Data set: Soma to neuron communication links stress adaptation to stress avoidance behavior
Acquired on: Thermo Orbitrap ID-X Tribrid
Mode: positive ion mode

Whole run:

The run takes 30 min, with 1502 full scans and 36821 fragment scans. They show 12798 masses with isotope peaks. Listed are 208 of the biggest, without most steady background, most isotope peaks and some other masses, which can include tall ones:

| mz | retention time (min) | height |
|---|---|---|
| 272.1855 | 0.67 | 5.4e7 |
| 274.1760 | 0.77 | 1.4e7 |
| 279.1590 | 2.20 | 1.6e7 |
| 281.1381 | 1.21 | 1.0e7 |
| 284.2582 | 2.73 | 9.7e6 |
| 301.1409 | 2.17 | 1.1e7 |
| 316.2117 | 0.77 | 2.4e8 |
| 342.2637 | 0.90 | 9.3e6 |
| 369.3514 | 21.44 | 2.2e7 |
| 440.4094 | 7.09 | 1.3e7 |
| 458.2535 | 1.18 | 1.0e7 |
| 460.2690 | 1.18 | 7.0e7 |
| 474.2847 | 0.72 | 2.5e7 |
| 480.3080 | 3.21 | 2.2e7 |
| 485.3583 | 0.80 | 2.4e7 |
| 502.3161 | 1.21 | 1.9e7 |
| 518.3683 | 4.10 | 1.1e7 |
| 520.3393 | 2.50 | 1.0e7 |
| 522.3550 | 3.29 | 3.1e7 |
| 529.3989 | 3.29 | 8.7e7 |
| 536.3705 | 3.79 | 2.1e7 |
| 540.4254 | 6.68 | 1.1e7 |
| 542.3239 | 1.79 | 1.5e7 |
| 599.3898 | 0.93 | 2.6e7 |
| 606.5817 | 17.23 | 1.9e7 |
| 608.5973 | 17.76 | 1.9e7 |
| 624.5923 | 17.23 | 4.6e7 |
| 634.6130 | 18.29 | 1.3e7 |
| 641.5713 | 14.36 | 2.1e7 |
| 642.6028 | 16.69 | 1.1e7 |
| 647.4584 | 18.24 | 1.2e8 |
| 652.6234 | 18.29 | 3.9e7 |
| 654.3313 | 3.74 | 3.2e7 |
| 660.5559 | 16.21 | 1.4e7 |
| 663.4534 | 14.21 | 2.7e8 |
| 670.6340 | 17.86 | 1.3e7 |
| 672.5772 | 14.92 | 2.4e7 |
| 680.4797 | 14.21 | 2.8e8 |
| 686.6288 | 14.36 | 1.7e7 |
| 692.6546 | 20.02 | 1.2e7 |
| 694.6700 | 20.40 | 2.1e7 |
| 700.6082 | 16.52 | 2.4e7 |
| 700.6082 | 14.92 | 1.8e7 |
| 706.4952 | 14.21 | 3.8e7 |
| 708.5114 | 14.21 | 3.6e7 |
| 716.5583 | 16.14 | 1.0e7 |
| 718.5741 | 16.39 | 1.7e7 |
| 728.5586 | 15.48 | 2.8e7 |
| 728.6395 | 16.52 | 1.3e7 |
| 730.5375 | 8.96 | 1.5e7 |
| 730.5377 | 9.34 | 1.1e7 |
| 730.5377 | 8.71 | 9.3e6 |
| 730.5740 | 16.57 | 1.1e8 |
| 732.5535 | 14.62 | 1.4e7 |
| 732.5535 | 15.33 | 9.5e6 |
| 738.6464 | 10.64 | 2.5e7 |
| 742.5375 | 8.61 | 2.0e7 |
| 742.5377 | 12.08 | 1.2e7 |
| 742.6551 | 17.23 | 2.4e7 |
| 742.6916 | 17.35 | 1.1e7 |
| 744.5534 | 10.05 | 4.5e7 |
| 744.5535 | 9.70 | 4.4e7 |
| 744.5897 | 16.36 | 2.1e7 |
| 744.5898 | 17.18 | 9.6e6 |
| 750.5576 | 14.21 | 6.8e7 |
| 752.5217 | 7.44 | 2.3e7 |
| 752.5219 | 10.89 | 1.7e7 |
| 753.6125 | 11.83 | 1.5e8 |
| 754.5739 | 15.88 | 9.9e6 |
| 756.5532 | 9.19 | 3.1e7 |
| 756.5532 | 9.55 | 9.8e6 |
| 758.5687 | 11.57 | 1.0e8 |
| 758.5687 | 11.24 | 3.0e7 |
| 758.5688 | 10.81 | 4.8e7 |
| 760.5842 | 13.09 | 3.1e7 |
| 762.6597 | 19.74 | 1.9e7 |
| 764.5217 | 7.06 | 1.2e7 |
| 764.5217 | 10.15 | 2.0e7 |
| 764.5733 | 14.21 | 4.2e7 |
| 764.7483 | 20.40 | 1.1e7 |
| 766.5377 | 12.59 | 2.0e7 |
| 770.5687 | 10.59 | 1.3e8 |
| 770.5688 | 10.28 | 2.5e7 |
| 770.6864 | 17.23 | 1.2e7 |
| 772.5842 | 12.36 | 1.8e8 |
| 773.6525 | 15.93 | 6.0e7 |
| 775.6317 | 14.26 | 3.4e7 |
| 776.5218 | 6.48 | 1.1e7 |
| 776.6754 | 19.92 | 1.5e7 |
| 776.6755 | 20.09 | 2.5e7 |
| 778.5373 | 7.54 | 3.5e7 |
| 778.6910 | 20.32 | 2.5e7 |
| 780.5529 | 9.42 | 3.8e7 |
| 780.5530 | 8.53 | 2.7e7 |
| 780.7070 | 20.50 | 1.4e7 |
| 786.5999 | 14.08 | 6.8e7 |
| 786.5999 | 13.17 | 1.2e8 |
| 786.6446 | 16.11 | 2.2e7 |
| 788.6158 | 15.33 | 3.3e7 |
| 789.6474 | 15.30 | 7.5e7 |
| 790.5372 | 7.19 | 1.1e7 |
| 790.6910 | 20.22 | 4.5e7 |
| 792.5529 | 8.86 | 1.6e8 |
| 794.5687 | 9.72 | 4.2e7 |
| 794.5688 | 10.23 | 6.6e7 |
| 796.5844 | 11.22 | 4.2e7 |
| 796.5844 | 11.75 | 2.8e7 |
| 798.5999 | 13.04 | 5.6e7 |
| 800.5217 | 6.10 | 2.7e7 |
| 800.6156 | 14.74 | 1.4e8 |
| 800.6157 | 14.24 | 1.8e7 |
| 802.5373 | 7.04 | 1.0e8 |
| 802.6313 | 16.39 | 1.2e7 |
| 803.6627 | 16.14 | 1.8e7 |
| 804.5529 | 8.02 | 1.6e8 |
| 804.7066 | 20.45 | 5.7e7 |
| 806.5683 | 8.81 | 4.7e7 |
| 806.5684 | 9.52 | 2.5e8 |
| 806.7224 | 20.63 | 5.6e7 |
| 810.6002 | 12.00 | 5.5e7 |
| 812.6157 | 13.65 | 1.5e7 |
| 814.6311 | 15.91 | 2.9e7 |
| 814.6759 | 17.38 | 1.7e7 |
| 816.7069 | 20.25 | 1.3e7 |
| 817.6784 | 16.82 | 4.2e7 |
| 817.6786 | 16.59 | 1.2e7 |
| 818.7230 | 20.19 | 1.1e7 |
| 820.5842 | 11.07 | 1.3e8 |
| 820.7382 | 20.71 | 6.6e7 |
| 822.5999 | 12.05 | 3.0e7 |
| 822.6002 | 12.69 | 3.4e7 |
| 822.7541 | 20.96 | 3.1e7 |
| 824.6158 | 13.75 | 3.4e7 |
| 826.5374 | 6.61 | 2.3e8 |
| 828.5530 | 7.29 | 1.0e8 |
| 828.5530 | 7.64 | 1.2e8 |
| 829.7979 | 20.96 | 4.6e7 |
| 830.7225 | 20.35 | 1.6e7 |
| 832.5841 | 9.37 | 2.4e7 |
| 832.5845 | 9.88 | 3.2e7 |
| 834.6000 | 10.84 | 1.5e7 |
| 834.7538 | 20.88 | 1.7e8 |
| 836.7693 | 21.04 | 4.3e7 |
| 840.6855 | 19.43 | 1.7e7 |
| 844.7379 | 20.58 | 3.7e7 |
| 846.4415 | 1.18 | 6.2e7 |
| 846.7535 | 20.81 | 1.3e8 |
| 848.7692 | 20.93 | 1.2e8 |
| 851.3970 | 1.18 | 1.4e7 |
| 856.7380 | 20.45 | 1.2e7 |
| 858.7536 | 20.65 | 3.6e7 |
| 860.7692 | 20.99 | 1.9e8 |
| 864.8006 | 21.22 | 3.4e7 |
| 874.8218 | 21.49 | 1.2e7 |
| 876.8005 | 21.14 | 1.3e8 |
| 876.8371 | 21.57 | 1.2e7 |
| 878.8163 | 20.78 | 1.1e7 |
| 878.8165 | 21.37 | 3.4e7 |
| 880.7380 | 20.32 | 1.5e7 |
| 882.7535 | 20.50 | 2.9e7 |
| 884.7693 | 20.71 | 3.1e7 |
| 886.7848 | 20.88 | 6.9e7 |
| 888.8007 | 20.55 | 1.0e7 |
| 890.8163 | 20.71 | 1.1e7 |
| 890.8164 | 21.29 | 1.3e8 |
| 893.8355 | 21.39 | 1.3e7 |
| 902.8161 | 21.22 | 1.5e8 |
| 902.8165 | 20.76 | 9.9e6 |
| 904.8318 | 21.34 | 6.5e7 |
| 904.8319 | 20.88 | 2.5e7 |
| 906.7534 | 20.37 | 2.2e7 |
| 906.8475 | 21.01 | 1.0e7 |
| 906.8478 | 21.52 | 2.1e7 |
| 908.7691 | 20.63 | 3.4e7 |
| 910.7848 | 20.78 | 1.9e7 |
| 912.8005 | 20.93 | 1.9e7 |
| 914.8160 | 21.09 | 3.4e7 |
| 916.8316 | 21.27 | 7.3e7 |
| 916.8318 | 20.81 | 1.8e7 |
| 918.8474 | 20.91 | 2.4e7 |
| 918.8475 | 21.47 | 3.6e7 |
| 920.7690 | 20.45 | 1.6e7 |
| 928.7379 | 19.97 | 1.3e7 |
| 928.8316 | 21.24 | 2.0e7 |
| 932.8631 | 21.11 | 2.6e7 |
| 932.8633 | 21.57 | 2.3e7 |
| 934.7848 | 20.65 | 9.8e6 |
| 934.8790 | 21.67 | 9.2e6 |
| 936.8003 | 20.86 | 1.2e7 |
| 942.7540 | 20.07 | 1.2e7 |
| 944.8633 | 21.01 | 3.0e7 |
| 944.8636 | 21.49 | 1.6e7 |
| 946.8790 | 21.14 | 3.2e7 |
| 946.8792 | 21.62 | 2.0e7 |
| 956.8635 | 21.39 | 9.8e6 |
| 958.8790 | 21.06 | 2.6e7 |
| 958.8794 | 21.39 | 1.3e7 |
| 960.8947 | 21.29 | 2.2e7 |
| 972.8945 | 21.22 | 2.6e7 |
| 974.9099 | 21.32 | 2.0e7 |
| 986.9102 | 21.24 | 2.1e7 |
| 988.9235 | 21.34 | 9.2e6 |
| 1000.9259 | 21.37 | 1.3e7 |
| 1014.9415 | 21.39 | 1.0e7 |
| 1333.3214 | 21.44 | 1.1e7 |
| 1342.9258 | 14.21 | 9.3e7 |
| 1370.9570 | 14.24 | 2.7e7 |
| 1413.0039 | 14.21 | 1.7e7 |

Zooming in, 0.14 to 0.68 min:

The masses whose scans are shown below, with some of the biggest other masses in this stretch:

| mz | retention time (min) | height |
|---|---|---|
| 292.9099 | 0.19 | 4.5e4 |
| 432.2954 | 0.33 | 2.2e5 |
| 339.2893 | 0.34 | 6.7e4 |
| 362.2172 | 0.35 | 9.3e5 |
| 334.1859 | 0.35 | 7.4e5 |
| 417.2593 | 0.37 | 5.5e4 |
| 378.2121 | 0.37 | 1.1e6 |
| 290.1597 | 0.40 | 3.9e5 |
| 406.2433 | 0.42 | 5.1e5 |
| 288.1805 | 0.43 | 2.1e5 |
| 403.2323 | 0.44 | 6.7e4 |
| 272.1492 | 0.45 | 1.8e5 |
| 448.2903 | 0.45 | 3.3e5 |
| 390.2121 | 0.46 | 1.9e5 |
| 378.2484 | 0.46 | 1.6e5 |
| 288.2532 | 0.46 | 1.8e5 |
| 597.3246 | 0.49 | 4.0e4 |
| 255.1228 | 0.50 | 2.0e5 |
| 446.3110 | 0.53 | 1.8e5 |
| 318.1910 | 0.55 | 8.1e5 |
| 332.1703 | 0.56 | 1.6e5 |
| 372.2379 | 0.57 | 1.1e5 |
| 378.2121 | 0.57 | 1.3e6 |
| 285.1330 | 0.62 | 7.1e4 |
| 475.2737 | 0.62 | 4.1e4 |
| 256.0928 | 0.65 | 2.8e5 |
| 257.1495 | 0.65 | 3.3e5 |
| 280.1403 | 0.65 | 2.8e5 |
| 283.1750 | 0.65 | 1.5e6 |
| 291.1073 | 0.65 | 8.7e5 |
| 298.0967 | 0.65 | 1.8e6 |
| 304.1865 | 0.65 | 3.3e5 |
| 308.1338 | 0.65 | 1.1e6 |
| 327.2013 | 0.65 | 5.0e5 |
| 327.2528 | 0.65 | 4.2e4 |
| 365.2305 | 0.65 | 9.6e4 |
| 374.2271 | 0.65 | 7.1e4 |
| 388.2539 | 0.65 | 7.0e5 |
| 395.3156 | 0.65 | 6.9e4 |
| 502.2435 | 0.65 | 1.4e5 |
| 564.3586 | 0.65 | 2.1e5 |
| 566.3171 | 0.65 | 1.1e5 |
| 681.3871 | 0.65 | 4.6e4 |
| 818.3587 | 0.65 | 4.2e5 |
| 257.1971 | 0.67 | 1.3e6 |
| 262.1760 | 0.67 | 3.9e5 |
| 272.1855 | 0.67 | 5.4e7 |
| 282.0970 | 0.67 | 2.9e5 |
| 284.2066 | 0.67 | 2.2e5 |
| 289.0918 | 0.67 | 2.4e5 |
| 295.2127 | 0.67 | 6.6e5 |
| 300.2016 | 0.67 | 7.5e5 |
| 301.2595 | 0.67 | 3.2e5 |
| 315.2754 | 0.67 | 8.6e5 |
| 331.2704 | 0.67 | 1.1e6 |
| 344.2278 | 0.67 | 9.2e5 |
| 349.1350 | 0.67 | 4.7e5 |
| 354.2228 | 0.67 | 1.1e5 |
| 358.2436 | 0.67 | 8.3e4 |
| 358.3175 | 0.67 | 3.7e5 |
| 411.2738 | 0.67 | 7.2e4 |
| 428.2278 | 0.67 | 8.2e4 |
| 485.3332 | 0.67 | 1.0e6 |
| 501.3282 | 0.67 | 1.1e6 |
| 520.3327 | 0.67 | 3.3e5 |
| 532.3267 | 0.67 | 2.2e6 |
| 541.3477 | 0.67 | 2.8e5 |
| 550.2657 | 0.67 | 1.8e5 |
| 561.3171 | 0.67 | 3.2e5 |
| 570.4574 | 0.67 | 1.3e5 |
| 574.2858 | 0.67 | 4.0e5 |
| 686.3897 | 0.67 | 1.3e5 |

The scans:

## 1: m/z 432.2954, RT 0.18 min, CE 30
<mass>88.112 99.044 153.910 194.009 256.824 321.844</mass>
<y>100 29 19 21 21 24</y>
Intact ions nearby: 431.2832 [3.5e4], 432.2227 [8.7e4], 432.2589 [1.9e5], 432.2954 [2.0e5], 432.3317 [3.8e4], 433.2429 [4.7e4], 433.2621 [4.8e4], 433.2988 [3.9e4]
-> Best ion formula, uncertain: C22H42NO7+. A better scan would help confirm this. Confidence 0.87. The spectrum may be mixed.
Assigned peaks: 88.112: C5H14N+; 99.044: C5H7O2+

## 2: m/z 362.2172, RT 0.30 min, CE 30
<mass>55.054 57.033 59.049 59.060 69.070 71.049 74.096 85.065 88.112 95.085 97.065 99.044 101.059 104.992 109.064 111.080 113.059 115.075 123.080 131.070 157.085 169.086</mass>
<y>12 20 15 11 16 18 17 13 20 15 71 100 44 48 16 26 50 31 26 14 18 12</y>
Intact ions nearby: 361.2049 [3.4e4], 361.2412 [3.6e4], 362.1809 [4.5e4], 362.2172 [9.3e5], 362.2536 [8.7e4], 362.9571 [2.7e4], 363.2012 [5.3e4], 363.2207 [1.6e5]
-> Best ion formula, uncertain: C17H32NO7+. Confidence 0.59.
Assigned peaks: 55.054: C4H7+; 57.033: C3H5O+; 59.049: C3H7O+; 69.070: C5H9+; 71.049: C4H7O+; 85.065: C5H9O+; 95.085: C7H11+; 97.065: C6H9O+; 99.044: C5H7O2+; 101.059: C5H9O2+; 109.064: C7H9O+; 111.080: C7H11O+; 113.059: C6H9O2+; 115.075: C6H11O2+; 123.080: C8H11O+; 131.070: C6H11O3+; 157.085: C8H13O3+; 169.086: C9H13O3+ (loss of C8H19NO4)

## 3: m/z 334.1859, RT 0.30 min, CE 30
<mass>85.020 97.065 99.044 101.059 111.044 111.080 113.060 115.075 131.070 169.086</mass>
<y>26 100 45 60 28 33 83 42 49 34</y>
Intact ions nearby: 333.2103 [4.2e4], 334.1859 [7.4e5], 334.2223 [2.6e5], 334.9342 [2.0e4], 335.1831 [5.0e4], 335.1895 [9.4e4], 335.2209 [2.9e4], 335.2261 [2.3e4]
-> Composition C15H28NO7+; not identified further. Confidence 0.97.
Assigned peaks: 97.065: C6H9O+; 99.044: C5H7O2+; 101.059: C5H9O2+; 111.044: C6H7O2+; 111.080: C7H11O+; 113.060: C6H9O2+; 115.075: C6H11O2+; 131.070: C6H11O3+; 169.086: C9H13O3+ (loss of C6H15NO4)

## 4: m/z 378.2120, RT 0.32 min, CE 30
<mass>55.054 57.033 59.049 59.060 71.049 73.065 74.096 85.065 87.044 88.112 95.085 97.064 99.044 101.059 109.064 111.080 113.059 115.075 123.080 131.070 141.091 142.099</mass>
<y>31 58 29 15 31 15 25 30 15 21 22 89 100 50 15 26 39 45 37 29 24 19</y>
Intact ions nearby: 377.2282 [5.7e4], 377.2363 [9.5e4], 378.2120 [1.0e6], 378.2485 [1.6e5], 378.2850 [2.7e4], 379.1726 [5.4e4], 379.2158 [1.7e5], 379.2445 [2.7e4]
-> Composition C17H32NO8+; not identified further. Confidence 0.91.
Assigned peaks: 55.054: C4H7+; 57.033: C3H5O+; 59.049: C3H7O+; 71.049: C4H7O+; 73.065: C4H9O+; 85.065: C5H9O+; 87.044: C4H7O2+; 95.085: C7H11+; 97.064: C6H9O+; 99.044: C5H7O2+; 101.059: C5H9O2+; 109.064: C7H9O+; 111.080: C7H11O+; 113.059: C6H9O2+; 115.075: C6H11O2+; 123.080: C8H11O+; 131.070: C6H11O3+; 141.091: C8H13O2+

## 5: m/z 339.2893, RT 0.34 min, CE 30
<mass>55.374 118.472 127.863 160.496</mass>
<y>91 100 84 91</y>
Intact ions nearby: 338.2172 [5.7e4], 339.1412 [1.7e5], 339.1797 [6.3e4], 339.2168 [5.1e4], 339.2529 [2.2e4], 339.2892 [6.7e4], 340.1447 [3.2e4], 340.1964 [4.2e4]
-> Best ion formula, uncertain: C21H39O3+. A better scan would help confirm this. Some main peaks are unassigned, so the spectrum may be mixed. The spectrum may be mixed.

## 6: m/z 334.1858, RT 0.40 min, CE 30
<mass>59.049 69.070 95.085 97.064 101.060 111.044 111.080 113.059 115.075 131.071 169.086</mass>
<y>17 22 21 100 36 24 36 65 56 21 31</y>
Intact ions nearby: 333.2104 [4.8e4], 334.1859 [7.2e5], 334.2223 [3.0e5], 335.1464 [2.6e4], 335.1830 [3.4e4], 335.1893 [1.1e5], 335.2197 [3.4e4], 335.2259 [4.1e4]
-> Composition C15H28NO7+; not identified further. Confidence 0.97.
Assigned peaks: 59.049: C3H7O+; 69.070: C5H9+; 95.085: C7H11+; 97.064: C6H9O+; 101.060: C5H9O2+; 111.044: C6H7O2+; 111.080: C7H11O+; 113.059: C6H9O2+; 115.075: C6H11O2+; 131.071: C6H11O3+; 169.086: C9H13O3+ (loss of C6H15NO4)

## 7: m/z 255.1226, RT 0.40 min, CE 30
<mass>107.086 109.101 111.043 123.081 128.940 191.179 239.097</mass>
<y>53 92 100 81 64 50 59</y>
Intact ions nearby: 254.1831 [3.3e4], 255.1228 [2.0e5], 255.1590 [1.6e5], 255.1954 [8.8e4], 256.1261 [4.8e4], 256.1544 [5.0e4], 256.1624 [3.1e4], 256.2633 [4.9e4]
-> Composition C13H19O5+; not identified further. Another ion of the same compound would help confirm this. Confidence 0.97.
Assigned peaks: 107.086: C8H11+ (loss of C5H8O5); 109.101: C8H13+ (loss of C5H6O5); 111.043: C6H7O2+ (loss of C7H12O3); 123.081: C8H11O+ (loss of C5H8O4)

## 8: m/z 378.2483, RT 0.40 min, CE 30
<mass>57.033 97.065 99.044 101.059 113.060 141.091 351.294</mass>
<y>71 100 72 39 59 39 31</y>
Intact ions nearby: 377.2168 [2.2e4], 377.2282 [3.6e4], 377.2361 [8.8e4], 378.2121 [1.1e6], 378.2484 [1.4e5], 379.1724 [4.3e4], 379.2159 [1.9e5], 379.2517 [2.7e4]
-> Composition C18H36NO7+; not identified further. Confidence 0.90.
Assigned peaks: 57.033: C3H5O+; 97.065: C6H9O+; 99.044: C5H7O2+; 101.059: C5H9O2+; 113.060: C6H9O2+; 141.091: C8H13O2+

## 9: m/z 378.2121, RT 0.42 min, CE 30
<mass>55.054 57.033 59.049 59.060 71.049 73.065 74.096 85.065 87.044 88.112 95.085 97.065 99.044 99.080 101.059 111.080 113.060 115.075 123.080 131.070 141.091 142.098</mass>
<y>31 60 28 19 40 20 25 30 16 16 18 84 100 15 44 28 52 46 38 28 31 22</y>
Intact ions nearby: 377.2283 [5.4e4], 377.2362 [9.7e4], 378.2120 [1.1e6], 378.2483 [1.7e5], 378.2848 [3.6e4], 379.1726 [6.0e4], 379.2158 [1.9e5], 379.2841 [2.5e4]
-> Composition C17H32NO8+; not identified further. Confidence 0.91.
Assigned peaks: 55.054: C4H7+; 57.033: C3H5O+; 59.049: C3H7O+; 71.049: C4H7O+; 73.065: C4H9O+; 85.065: C5H9O+; 87.044: C4H7O2+; 95.085: C7H11+; 97.065: C6H9O+; 99.044: C5H7O2+; 99.080: C6H11O+; 101.059: C5H9O2+; 111.080: C7H11O+; 113.060: C6H9O2+; 115.075: C6H11O2+; 123.080: C8H11O+; 131.070: C6H11O3+; 141.091: C8H13O2+

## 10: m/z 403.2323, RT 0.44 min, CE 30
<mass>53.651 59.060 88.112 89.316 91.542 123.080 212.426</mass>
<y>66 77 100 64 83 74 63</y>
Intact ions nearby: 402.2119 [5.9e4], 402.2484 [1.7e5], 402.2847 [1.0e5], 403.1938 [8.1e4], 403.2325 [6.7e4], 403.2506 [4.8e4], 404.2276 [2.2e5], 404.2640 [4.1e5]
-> Best ion formula, uncertain: C20H35O8+. Another ion of the same compound would help confirm this. Some main peaks are unassigned, so the spectrum may be mixed. The spectrum may be mixed.

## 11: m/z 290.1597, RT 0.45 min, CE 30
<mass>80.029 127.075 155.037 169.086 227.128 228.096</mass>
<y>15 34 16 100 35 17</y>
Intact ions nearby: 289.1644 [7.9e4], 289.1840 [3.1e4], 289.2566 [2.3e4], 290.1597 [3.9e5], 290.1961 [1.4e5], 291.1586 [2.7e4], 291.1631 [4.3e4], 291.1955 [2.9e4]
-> C13H24NO6+; most likely C13H20O6 as [M+NH4]+. No structure assigned. Confidence 0.90.
Assigned peaks: 127.075: C7H11O2+ (loss of C6H13NO4); 169.086: C9H13O3+ (loss of C4H11NO3); 227.128: C12H19O4+ (loss of CH5NO2)

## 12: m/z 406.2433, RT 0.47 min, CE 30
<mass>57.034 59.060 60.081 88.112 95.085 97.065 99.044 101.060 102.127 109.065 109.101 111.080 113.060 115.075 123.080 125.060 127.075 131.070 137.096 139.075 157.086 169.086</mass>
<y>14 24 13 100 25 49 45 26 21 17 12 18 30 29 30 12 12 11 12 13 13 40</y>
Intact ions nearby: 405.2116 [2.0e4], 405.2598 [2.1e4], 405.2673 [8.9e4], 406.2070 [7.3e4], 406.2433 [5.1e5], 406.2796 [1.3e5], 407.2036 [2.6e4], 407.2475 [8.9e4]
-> Best ion formula, uncertain: C19H36NO8+. Confidence 0.76.
Assigned peaks: 57.034: C3H5O+; 95.085: C7H11+; 97.065: C6H9O+; 99.044: C5H7O2+; 101.060: C5H9O2+; 109.065: C7H9O+; 109.101: C8H13+; 111.080: C7H11O+; 113.060: C6H9O2+; 115.075: C6H11O2+; 123.080: C8H11O+; 125.060: C7H9O2+; 127.075: C7H11O2+; 131.070: C6H11O3+; 137.096: C9H13O+; 139.075: C8H11O2+; 157.086: C8H13O3+; 169.086: C9H13O3+

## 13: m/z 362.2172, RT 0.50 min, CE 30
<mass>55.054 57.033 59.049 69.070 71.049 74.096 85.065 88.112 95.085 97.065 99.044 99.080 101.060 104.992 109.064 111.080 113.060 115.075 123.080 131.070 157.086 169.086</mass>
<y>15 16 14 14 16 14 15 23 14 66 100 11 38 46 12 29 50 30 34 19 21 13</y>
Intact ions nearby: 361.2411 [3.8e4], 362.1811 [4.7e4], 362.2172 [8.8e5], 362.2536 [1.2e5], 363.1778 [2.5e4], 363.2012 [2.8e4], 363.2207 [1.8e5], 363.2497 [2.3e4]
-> Best ion formula, uncertain: C17H32NO7+. Confidence 0.59.
Assigned peaks: 55.054: C4H7+; 57.033: C3H5O+; 59.049: C3H7O+; 69.070: C5H9+; 71.049: C4H7O+; 85.065: C5H9O+; 95.085: C7H11+; 97.065: C6H9O+; 99.044: C5H7O2+; 99.080: C6H11O+; 101.060: C5H9O2+; 109.064: C7H9O+; 111.080: C7H11O+; 113.060: C6H9O2+; 115.075: C6H11O2+; 123.080: C8H11O+; 131.070: C6H11O3+; 157.086: C8H13O3+; 169.086: C9H13O3+ (loss of C8H19NO4)

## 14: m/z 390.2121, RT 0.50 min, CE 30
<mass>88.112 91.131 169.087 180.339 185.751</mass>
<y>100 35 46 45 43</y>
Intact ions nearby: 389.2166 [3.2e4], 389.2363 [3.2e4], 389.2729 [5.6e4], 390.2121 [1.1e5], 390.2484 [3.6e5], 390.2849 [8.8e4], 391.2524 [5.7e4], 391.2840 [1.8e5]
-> Best ion formula, uncertain: C18H32NO8+. A better scan would help confirm this. The spectrum may be mixed.

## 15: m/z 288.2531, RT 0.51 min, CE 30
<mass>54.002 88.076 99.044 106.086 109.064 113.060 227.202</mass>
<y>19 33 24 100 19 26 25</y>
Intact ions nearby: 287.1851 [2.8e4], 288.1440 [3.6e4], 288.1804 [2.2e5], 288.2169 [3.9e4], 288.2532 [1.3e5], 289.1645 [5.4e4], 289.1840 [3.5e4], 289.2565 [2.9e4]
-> Lauryl diethanolamide, CCCCCCCCCCCC(=O)N(CCO)CCO or a close isomer (C16H33NO3, [M+H]+). Confidence 0.94.
Possible structures for C16H33NO3 [M+H]+ (probability): Lauryl diethanolamide, CCCCCCCCCCCC(=O)N(CCO)CCO (15%); something else (85%)
Assigned peaks: 88.076: C4H10NO+; 99.044: C5H7O2+; 106.086: C4H12NO2+ (loss of C12H22O); 109.064: C7H9O+; 113.060: C6H9O2+

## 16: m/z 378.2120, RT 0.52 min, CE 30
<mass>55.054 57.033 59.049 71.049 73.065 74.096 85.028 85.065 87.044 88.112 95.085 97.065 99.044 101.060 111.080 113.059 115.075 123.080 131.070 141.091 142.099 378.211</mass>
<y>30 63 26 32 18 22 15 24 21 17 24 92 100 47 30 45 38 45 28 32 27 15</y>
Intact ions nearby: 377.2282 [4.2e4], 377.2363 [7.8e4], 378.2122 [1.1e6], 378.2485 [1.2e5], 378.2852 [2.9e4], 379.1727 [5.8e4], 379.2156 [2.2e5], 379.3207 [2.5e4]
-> Best ion formula, uncertain: C17H32NO8+. Confidence 0.59.
Assigned peaks: 55.054: C4H7+; 57.033: C3H5O+; 59.049: C3H7O+; 71.049: C4H7O+; 73.065: C4H9O+; 74.096: C4H12N+; 85.028: C4H5O2+; 85.065: C5H9O+; 87.044: C4H7O2+; 88.112: C5H14N+; 95.085: C7H11+; 97.065: C6H9O+; 99.044: C5H7O2+; 101.060: C5H9O2+; 111.080: C7H11O+; 113.059: C6H9O2+; 115.075: C6H11O2+; 123.080: C8H11O+; 131.070: C6H11O3+; 141.091: C8H13O2+; 378.211: precursor

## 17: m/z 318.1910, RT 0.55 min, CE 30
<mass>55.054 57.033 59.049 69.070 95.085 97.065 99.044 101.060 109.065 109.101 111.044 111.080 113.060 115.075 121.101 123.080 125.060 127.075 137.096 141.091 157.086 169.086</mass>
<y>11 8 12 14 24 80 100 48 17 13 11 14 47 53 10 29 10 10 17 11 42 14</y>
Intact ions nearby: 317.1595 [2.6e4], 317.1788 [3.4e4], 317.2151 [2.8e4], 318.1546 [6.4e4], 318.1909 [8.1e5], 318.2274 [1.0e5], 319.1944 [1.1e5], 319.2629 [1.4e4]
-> Composition C15H28NO6+; not identified further. Confidence 0.94.
Assigned peaks: 55.054: C4H7+; 57.033: C3H5O+; 59.049: C3H7O+; 69.070: C5H9+; 95.085: C7H11+; 97.065: C6H9O+; 99.044: C5H7O2+; 101.060: C5H9O2+; 109.065: C7H9O+; 109.101: C8H13+; 111.044: C6H7O2+; 111.080: C7H11O+; 113.060: C6H9O2+; 115.075: C6H11O2+; 121.101: C9H13+ (loss of C6H15NO6); 123.080: C8H11O+ (loss of C7H17NO5); 125.060: C7H9O2+ (loss of C8H19NO4); 127.075: C7H11O2+ (loss of C8H17NO4); 137.096: C9H13O+ (loss of C6H15NO5); 141.091: C8H13O2+ (loss of C7H15NO4); 157.086: C8H13O3+ (loss of C7H15NO3); 169.086: C9H13O3+ (loss of C6H15NO3)

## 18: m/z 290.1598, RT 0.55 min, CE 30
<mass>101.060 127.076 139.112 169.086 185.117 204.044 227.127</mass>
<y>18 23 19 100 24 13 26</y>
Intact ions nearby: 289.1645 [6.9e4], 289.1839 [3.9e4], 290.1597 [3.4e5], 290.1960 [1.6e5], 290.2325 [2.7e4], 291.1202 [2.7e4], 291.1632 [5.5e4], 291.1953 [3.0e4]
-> C13H24NO6+; most likely C13H20O6 as [M+NH4]+. No structure assigned. Confidence 0.88.
Possible structures for C13H20O6 [M+NH4]+ (probability): 6,8-dioxotridecanedioic acid, O=C(O)CCCCC(=O)CC(=O)CCCCC(=O)O (5%); CCC1CC(=O)OC(C)CC(=O)OC(C)CC(=O)O1 (3%); CC(C)(CC(=O)CC(=O)CC(C)(C)C(=O)O)C(=O)O (in silico) (3%); something else (89%)
Assigned peaks: 101.060: C5H9O2+ (loss of C8H15NO4); 127.076: C7H11O2+ (loss of C6H13NO4); 139.112: C9H15O+ (loss of C4H9NO5); 169.086: C9H13O3+ (loss of C4H11NO3); 185.117: C10H17O3+ (loss of C3H7NO3); 227.127: C12H19O4+ (loss of CH5NO2)

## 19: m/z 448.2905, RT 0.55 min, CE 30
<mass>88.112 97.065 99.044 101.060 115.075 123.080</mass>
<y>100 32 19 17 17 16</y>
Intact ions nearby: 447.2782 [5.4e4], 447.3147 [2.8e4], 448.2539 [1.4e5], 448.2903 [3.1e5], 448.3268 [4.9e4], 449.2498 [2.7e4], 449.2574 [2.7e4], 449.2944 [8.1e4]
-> Best ion formula, uncertain: C22H42NO8+. Confidence 0.51.
Assigned peaks: 88.112: C5H14N+; 97.065: C6H9O+; 99.044: C5H7O2+; 101.060: C5H9O2+; 115.075: C6H11O2+; 123.080: C8H11O+

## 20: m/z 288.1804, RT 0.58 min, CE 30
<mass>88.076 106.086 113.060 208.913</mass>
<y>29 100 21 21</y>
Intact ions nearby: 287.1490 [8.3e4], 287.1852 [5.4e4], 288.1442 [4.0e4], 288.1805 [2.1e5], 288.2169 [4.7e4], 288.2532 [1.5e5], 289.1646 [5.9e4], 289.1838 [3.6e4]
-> Composition C14H26NO5+; not identified further. Confidence 0.97.
Assigned peaks: 88.076: C4H10NO+; 106.086: C4H12NO2+ (loss of C10H14O3); 113.060: C6H9O2+ (loss of C8H17NO3)

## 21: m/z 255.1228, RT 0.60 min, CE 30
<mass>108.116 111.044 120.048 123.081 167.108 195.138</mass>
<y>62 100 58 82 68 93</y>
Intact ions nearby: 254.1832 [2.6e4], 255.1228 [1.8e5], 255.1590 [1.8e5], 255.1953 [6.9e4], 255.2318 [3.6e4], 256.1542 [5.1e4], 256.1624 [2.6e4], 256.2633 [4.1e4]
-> Composition C13H19O5+; not identified further. Another ion of the same compound would help confirm this. Confidence 0.93.
Assigned peaks: 111.044: C6H7O2+ (loss of C7H12O3); 123.081: C8H11O+ (loss of C5H8O4)

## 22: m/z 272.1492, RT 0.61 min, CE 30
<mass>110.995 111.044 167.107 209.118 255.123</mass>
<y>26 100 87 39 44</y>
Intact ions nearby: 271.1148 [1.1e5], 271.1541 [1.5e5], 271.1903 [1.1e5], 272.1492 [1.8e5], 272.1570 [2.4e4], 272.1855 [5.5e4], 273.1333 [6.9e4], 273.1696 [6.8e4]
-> Best ion formula, uncertain: C13H22NO5+. Confidence 0.83.
Assigned peaks: 111.044: C6H7O2+ (loss of C7H15NO3); 167.107: C10H15O2+ (loss of C3H7NO3); 255.123: C13H19O5+ (loss of NH3)

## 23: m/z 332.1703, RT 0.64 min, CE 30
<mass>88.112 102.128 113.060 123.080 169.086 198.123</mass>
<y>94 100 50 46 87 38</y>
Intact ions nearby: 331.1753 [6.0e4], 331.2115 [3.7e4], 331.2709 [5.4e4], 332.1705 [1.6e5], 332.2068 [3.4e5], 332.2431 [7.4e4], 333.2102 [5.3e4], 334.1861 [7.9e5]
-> Best ion formula, uncertain: C15H26NO7+. A better scan would help confirm this. Confidence 0.69. The spectrum may be mixed.
Assigned peaks: 88.112: C5H14N+; 102.128: C6H16N+; 113.060: C6H9O2+; 123.080: C8H11O+; 169.086: C9H13O3+ (loss of C6H13NO4)

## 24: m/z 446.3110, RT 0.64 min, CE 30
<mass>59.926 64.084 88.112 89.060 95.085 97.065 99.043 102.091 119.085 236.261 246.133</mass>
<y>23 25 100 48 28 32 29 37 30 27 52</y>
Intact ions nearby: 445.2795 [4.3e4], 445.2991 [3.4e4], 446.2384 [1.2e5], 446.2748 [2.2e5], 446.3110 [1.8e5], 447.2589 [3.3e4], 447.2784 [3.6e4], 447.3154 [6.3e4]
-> Tentative formulas, best first: C23H44NO7+, score 0.89. If right, neutral C23H43NO7, [M+H]+. Assuming C23H44NO7+: assigned product ions: 246.133 C11H20NO5+, 119.085 C9H11+, 102.091 C5H12NO+, 99.043 C5H7O2+, 97.065 C6H9O+, 95.085 C7H11+, 89.060 C4H9O2+, 88.112 C5H14N+. The spectrum may be mixed.

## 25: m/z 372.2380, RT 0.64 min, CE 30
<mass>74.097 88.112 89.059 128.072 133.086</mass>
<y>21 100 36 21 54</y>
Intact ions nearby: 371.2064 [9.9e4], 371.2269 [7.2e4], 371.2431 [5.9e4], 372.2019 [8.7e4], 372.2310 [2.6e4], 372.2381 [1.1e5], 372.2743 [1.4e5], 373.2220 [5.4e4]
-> Best ion formula, uncertain: C19H34NO6+. Another ion of the same compound would help confirm this. Confidence 0.77. The spectrum may be mixed.
Assigned peaks: 74.097: C4H12N+; 88.112: C5H14N+; 89.059: C4H9O2+; 133.086: C6H13O3+

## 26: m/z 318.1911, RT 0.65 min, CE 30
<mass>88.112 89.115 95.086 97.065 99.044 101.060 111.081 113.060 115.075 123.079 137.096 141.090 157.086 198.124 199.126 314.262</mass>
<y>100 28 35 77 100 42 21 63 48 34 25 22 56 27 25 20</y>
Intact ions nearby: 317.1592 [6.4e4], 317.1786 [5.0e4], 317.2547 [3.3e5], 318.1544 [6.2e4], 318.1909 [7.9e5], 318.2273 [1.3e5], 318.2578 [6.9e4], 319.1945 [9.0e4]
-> Best ion formula, uncertain: C15H28NO6+. Confidence 0.87.
Assigned peaks: 95.086: C7H11+; 97.065: C6H9O+; 99.044: C5H7O2+; 101.060: C5H9O2+; 111.081: C7H11O+; 113.060: C6H9O2+; 115.075: C6H11O2+; 123.079: C8H11O+ (loss of C7H17NO5); 137.096: C9H13O+ (loss of C6H15NO5); 141.090: C8H13O2+ (loss of C7H15NO4); 157.086: C8H13O3+ (loss of C7H15NO3)

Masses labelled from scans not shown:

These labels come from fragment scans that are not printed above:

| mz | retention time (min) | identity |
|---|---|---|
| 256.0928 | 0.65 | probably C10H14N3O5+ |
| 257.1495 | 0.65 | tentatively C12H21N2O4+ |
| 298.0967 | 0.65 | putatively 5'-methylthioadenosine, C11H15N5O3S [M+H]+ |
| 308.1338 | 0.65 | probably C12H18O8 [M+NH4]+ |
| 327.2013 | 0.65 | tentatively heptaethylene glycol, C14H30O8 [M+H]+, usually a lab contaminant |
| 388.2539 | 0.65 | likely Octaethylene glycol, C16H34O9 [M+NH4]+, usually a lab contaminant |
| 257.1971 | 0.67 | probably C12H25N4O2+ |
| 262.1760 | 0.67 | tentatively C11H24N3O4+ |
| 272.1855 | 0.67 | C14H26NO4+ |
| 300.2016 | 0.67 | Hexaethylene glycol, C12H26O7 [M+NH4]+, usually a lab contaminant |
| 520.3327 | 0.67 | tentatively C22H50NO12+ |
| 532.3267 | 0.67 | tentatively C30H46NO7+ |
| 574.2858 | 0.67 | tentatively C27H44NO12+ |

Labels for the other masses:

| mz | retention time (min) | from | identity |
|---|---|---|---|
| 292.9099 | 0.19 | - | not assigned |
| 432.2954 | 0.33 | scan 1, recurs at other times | tentatively C22H42NO7+ (the spectrum may be mixed) (perhaps background, or a peak's tail) |
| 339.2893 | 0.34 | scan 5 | tentatively C21H39O3+ (the spectrum may be mixed) |
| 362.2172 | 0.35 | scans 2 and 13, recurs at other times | tentatively C17H32NO7+ (perhaps background, or a peak's tail) |
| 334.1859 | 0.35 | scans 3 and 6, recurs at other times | C15H28NO7+ (perhaps background, or a peak's tail) |
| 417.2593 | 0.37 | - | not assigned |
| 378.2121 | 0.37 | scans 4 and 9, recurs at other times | C17H32NO8+ (perhaps background, or a peak's tail) |
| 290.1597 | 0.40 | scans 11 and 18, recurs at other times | probably C13H20O6 [M+NH4]+ (perhaps background, or a peak's tail) |
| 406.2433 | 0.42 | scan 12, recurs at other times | tentatively C19H36NO8+ (perhaps background, or a peak's tail) |
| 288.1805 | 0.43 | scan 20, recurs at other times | C14H26NO5+ (perhaps background, or a peak's tail) |
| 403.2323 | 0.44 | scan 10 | tentatively C20H35O8+ (the spectrum may be mixed) |
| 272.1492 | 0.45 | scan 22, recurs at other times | tentatively C13H22NO5+ (perhaps background, or a peak's tail) |
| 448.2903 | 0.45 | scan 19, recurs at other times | tentatively C22H42NO8+ (perhaps background, or a peak's tail) |
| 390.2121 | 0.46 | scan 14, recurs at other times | tentatively C18H32NO8+ (the spectrum may be mixed) (perhaps background, or a peak's tail) |
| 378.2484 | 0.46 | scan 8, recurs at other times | C18H36NO7+ (perhaps background, or a peak's tail) |
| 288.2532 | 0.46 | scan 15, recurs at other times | Lauryl diethanolamide or an isomer, C16H33NO3 [M+H]+, usually a lab contaminant (perhaps background, or a peak's tail) |
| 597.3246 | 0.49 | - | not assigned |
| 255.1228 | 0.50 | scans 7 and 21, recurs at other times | probably C13H19O5+ (perhaps background, or a peak's tail) |
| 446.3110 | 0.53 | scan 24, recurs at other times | not assigned (perhaps background, or a peak's tail) |
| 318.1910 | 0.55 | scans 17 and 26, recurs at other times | C15H28NO6+ (perhaps background, or a peak's tail) |
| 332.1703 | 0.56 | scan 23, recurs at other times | tentatively C15H26NO7+ (the spectrum may be mixed) (perhaps background, or a peak's tail) |
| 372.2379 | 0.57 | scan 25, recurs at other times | tentatively C19H34NO6+ (the spectrum may be mixed) (perhaps background, or a peak's tail) |
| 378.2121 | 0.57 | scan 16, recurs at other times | tentatively C17H32NO8+ (perhaps background, or a peak's tail) |
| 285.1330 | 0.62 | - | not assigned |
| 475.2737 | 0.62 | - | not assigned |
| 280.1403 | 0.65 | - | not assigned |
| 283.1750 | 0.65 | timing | probably [M+H]+ of the molecule that gives 300.2016 (Hexaethylene glycol), usually a lab contaminant |
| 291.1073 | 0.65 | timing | probably [M+H]+ of the molecule that gives 308.1338 (C12H18O8) |
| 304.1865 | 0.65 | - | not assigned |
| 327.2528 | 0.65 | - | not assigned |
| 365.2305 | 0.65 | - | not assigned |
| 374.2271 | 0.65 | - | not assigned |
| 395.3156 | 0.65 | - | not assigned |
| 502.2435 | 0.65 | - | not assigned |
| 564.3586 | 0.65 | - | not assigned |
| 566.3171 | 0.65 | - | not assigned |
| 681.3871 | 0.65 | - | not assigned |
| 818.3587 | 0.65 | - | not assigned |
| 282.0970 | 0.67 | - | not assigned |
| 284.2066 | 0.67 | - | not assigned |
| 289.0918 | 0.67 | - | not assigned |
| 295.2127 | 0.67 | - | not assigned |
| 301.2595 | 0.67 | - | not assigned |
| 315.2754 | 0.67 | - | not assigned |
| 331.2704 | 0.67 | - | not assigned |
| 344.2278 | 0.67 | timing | probably [M+NH4]+ of the molecule that gives 327.2013 (tentatively heptaethylene glycol), usually a lab contaminant |
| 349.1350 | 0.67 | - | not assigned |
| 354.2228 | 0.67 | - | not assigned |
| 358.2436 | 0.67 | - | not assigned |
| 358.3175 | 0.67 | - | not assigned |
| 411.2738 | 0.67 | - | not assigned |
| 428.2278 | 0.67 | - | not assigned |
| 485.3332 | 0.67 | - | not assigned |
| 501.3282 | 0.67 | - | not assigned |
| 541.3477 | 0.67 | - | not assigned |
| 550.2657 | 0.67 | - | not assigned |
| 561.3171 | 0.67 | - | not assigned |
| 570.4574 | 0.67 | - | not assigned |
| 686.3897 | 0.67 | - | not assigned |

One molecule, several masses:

- At 0.65 min, 2 masses probably come from one molecule, tentatively heptaethylene glycol (C14H30O8), usually a lab contaminant: 327.2013 [M+H]+ and 344.2278 [M+NH4]+.
- At 0.65 min, 2 masses probably come from one molecule, C12H18O8: 308.1338 [M+NH4]+ and 291.1073 [M+H]+.
- At 0.67 min, 2 masses probably come from one molecule, Hexaethylene glycol (C12H26O7), usually a lab contaminant: 300.2016 [M+NH4]+ and 283.1750 [M+H]+.